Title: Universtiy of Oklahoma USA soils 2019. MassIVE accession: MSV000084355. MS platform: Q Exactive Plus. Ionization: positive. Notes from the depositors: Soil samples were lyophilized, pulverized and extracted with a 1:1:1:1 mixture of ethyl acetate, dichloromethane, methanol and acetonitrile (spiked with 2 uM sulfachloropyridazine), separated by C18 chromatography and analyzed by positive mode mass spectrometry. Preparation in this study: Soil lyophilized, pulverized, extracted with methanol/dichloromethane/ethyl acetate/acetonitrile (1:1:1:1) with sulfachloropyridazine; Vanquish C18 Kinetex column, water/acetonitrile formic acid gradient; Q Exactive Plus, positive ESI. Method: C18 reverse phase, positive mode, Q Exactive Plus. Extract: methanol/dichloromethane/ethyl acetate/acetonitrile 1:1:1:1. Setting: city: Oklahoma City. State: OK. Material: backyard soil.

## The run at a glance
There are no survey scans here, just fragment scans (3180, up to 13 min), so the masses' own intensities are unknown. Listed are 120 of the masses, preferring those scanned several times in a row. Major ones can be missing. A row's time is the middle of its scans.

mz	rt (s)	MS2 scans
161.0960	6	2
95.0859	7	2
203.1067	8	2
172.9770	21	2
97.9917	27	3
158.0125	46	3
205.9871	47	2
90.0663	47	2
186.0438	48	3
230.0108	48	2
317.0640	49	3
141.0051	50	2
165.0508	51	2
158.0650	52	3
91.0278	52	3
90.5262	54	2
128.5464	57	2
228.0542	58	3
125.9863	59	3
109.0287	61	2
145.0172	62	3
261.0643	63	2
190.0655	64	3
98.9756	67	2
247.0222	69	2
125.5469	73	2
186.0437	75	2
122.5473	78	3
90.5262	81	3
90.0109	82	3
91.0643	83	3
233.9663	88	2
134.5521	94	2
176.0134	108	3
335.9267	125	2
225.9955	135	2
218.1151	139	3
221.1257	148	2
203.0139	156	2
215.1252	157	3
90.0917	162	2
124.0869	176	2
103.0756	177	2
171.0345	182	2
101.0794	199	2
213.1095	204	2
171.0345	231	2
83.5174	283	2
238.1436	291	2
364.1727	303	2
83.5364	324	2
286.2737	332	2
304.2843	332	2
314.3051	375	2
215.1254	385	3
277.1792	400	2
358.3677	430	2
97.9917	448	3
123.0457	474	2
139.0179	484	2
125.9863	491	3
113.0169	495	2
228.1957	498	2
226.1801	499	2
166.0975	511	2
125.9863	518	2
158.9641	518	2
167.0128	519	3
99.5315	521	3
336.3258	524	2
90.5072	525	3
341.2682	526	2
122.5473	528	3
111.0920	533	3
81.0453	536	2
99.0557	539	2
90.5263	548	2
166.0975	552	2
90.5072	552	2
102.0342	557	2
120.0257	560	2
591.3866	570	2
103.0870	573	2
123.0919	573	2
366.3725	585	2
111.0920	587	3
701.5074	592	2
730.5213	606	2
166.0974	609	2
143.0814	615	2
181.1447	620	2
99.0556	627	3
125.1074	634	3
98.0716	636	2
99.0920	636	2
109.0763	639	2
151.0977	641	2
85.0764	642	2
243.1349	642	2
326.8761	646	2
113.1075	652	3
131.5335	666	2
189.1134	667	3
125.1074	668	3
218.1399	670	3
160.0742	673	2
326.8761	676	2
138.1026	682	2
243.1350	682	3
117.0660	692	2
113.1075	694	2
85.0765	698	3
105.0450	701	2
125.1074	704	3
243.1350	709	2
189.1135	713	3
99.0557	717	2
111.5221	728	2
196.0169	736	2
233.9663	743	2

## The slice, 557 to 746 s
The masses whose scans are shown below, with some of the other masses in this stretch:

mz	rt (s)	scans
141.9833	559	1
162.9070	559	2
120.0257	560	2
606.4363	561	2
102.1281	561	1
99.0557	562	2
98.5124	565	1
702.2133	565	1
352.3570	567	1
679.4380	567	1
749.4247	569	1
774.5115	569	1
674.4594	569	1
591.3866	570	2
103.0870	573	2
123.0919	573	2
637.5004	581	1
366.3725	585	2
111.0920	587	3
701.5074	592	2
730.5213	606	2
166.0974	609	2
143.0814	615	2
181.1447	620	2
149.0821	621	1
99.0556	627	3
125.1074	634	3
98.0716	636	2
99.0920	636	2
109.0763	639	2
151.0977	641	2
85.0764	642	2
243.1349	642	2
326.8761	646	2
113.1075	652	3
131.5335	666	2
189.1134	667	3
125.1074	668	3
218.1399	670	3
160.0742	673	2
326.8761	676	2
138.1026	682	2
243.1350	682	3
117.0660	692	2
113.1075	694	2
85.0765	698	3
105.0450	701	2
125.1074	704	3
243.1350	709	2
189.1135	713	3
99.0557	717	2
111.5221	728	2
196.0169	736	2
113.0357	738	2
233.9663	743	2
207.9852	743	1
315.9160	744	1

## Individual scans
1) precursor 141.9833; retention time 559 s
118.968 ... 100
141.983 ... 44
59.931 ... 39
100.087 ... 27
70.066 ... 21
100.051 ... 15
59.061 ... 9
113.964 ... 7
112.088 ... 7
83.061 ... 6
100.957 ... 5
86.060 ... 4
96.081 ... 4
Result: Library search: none. No formula scored well.

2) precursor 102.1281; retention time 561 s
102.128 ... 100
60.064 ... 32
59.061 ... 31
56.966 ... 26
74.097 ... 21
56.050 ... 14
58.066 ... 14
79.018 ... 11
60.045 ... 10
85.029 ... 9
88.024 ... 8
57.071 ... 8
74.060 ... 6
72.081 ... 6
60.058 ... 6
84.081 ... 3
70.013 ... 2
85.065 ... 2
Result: Tentative composition C6H16N+.

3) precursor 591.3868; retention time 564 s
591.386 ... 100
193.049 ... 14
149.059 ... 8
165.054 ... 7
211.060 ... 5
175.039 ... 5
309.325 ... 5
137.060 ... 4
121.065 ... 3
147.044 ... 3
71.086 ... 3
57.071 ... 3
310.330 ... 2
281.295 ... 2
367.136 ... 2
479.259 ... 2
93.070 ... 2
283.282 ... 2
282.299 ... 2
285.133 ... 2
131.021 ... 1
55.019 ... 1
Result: Tentative composition C32H56NaO8+. Estimated probability 0.68.
Peaks:
55.019: C3H3O+
57.071: C4H9+
71.086: C5H11+
93.070: C7H9+
121.065: C8H9O+
137.060: C8H9O2+
147.044: C9H7O2+
149.059: C9H9O2+
165.054: C9H9O3+
175.039: C10H7O3+
193.049: C10H9O4+
211.060: C10H11O5+
285.133: C14H21O6+
367.136: C16H24NaO8+
591.386: C32H56NaO8+ (precursor)

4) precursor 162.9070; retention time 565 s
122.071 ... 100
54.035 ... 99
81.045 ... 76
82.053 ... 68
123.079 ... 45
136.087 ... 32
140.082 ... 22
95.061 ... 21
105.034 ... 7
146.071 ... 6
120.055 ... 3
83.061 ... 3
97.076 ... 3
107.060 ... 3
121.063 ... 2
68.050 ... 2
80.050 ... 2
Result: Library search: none. No formula scored well.

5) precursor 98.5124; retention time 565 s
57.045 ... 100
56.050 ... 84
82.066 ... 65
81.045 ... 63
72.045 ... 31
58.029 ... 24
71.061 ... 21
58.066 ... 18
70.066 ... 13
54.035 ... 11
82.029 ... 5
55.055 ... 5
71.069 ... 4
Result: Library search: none. No formula scored well.

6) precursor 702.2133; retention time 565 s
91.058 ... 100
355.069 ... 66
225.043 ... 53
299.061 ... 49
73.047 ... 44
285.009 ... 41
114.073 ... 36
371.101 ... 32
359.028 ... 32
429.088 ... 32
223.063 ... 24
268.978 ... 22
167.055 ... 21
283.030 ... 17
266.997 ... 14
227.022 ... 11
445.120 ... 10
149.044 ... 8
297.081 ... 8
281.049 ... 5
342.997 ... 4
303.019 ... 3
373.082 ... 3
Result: Likely siloxane background ion. Estimated probability 0.95.

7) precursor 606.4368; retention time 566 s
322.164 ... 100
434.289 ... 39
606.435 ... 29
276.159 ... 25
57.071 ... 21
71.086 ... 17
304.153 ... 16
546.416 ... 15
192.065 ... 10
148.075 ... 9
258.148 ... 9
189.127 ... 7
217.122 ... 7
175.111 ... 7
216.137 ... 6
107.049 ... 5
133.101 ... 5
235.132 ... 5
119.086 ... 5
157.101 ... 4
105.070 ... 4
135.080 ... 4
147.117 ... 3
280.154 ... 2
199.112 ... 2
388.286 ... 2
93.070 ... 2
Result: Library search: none. Ranked ion formulas (unconfirmed): C35H60NO7+, score 0.85. Under C35H60NO7+: assigned ions: 546.416 C33H56NO5+, 434.289 C25H40NO5+, 322.164 C17H24NO5+, 276.159 C16H22NO3+, 258.148 C16H20NO2+, 217.122 C14H17O2+, 192.065 C10H10NO3+, 189.127 C13H17O+, 175.111 C12H15O+, 157.101 C12H13+, 148.075 C9H10NO+, 135.080 C9H11O+, 133.101 C10H13+, 119.086 C9H11+, 107.049 C7H7O+, 105.070 C8H9+, 71.086 C5H11+, 57.071 C4H9+. Neutral losses: C2H4O2 to 546.416.

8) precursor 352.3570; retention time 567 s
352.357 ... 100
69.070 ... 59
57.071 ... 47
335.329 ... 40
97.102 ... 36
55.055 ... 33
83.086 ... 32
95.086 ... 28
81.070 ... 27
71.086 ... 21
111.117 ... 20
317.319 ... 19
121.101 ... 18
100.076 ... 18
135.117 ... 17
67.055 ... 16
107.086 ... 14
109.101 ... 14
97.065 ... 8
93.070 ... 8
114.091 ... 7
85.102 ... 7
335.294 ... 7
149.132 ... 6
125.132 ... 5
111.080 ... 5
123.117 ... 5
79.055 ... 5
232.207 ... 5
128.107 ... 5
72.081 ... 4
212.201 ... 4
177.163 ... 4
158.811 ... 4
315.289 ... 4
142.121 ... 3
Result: C23H46NO+; most likely C23H45NO as [M+H]+. No structure assigned. Estimated probability 0.93. Class: Fatty Acyls.
Peaks:
55.055: C4H7+
57.071: C4H9+
67.055: C5H7+
69.070: C5H9+
71.086: C5H11+
72.081: C4H10N+
79.055: C6H7+
81.070: C6H9+
83.086: C6H11+
85.102: C6H13+
93.070: C7H9+
95.086: C7H11+
97.065: C6H9O+
97.102: C7H13+
100.076: C5H10NO+
107.086: C8H11+
109.101: C8H13+
111.080: C7H11O+
111.117: C8H15+
114.091: C6H12NO+
121.101: C9H13+
123.117: C9H15+
125.132: C9H17+
128.107: C7H14NO+
135.117: C10H15+
149.132: C11H17+
212.201: C13H26NO+
317.319: C23H41+
352.357: C23H46NO+ (precursor)

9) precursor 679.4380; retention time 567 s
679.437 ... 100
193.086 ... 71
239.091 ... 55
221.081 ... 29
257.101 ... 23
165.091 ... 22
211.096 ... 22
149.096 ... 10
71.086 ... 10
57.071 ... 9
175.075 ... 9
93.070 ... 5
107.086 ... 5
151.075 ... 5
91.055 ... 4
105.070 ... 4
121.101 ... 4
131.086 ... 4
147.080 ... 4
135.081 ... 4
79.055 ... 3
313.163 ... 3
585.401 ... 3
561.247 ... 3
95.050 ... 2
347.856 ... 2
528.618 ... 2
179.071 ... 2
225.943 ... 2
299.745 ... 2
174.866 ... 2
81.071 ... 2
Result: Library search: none. Ranked ion formulas (unconfirmed): C36H64NaO10+, score 0.23. Small ions: 135.081 C9H11O+, 131.086 C10H11+, 121.101 C9H13+, 107.086 C8H11+, 105.070 C8H9+, 93.070 C7H9+, 91.055 C7H7+, 71.086 C5H11+, 57.071 C4H9+.

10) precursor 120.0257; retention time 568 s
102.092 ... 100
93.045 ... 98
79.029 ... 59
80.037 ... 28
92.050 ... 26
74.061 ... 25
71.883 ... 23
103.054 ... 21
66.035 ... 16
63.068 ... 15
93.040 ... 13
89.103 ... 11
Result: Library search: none. No formula scored well.

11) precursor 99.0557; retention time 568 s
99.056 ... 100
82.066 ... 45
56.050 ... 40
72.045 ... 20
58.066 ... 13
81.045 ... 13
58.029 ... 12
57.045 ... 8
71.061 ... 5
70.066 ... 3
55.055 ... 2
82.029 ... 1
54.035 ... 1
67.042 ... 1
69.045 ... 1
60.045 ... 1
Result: C4H7N2O+; most likely C4H6N2O as [M+H]+. No structure assigned. Estimated probability 0.87.
Peaks:
56.050: C3H6N+
57.045: C2H5N2+
58.029: C2H4NO+
71.061: C3H7N2+
72.045: C3H6NO+
81.045: C4H5N2+
99.056: C4H7N2O+ (precursor)

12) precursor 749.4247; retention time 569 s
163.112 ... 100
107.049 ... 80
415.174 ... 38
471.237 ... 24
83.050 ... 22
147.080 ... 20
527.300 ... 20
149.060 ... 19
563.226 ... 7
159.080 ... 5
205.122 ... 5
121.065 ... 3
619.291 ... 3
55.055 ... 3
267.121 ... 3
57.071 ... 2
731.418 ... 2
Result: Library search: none. Ranked ion formulas (unconfirmed): C44H61O10+, score 0.78. Top candidate: [M+H]+ of C44H60O10. Under C44H61O10+: fragment formulas: 563.226 C32H35O9+, 527.300 C31H43O7+, 471.237 C27H35O7+, 415.174 C23H27O7+, 205.122 C13H17O2+, 163.112 C11H15O+, 159.080 C11H11O+, 149.060 C9H9O2+, 147.080 C10H11O+, 107.049 C7H7O+, 83.050 C5H7O+.

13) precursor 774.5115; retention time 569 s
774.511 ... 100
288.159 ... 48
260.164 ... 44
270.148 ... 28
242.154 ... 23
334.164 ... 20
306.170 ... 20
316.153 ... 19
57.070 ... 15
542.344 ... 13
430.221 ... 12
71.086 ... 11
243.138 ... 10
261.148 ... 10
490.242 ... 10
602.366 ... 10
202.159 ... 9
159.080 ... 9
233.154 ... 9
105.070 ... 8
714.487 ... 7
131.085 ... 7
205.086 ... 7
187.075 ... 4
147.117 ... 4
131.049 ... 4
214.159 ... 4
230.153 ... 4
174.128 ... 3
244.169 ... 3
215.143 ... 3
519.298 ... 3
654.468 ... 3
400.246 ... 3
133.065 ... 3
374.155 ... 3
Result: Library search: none. No formula scored well. Small ions: 174.128 C12H16N+, 147.117 C11H15+, 131.085 C10H11+, 105.070 C8H9+, 71.086 C5H11+, 57.070 C4H9+.

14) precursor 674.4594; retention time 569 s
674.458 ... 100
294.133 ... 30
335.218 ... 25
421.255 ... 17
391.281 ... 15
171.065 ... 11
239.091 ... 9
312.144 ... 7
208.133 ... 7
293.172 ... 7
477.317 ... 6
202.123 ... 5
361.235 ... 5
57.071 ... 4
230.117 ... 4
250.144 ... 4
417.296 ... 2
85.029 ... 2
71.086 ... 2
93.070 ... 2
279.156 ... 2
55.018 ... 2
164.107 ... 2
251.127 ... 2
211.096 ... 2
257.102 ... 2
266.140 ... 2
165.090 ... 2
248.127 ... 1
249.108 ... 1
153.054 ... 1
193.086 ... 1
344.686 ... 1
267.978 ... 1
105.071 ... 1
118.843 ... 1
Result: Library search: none. No formula scored well. Small ions: 93.070 C7H9+, 85.029 C4H5O2+, 71.086 C5H11+, 57.071 C4H9+, 55.018 C3H3O+.

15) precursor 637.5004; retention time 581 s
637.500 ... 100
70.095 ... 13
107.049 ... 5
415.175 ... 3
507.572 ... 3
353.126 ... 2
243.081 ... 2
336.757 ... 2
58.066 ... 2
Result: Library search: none. No formula scored well. Small ions: 107.049 C7H7O+, 58.066 C3H8N+.

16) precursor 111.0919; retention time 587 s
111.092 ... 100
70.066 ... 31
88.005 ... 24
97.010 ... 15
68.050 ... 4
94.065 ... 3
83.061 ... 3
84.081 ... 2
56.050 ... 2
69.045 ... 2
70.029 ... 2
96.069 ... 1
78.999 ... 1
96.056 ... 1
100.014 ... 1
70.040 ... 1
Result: Composition C6H11N2+; not identified further.

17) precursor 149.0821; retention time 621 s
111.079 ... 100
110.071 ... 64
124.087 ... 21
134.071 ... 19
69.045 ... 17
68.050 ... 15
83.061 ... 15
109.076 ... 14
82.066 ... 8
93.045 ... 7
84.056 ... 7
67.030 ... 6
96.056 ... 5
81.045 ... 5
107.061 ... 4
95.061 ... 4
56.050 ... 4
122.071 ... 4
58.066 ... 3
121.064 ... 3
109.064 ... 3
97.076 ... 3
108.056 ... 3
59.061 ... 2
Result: Tentative composition C7H9N4+.

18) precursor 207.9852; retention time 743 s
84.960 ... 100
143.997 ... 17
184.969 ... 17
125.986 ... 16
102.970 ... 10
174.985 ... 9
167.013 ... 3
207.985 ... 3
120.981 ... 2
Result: Likely inorganic or metal-containing ion. Estimated probability 0.80.

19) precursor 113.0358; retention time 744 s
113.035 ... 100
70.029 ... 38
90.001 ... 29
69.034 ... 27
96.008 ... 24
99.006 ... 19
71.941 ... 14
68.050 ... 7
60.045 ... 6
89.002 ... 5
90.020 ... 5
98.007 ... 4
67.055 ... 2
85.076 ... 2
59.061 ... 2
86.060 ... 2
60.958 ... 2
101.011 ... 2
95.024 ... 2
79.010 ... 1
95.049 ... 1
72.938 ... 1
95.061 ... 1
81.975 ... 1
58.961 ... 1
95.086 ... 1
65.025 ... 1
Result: C4H5N2O2+; most likely C4H4N2O2 as [M+H]+. No structure assigned.

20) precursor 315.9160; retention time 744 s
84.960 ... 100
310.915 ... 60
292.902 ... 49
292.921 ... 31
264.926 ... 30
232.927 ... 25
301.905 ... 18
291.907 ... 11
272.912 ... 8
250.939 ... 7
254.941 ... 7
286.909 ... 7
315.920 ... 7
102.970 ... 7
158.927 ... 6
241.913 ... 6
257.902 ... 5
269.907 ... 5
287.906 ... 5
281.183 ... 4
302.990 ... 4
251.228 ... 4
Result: Likely inorganic or metal-containing ion. Estimated probability 0.80.

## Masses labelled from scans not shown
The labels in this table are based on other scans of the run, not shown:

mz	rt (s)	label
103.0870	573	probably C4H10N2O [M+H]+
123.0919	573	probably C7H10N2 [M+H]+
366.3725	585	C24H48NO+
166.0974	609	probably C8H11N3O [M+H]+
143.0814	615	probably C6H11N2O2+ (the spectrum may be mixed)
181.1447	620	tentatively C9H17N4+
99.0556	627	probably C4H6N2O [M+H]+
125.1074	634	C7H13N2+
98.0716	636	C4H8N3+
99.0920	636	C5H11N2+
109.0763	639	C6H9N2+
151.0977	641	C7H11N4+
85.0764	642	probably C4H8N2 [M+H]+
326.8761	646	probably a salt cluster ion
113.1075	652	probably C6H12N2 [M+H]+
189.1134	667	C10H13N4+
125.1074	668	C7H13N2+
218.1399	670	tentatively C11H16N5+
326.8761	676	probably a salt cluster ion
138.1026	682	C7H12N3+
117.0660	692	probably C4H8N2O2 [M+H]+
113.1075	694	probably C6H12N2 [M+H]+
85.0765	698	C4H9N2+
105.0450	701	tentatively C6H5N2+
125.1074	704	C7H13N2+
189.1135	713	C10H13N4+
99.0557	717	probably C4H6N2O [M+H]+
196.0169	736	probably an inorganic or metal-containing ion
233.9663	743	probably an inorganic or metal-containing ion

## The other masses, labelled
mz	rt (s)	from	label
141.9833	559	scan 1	unknown
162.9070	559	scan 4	unknown
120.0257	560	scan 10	unknown
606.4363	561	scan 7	unknown
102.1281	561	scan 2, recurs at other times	tentatively C6H16N+ (perhaps background, or a peak's tail)
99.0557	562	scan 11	probably C4H6N2O [M+H]+
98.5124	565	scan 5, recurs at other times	unknown (perhaps background, or a peak's tail)
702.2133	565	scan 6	probably a siloxane background ion
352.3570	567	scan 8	probably C23H45NO [M+H]+
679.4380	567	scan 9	unknown
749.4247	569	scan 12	unknown
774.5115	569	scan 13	unknown
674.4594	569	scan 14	unknown
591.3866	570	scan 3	tentatively C32H56NaO8+
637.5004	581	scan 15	unknown
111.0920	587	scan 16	probably C6H11N2+
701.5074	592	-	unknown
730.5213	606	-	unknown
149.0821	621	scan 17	tentatively C7H9N4+
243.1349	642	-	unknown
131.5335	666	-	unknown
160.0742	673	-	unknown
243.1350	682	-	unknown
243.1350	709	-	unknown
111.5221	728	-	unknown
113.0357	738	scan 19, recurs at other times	probably C4H4N2O2 [M+H]+ (perhaps background, or a peak's tail)
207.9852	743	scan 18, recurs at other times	probably an inorganic or metal-containing ion (perhaps background, or a peak's tail)
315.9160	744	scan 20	probably an inorganic or metal-containing ion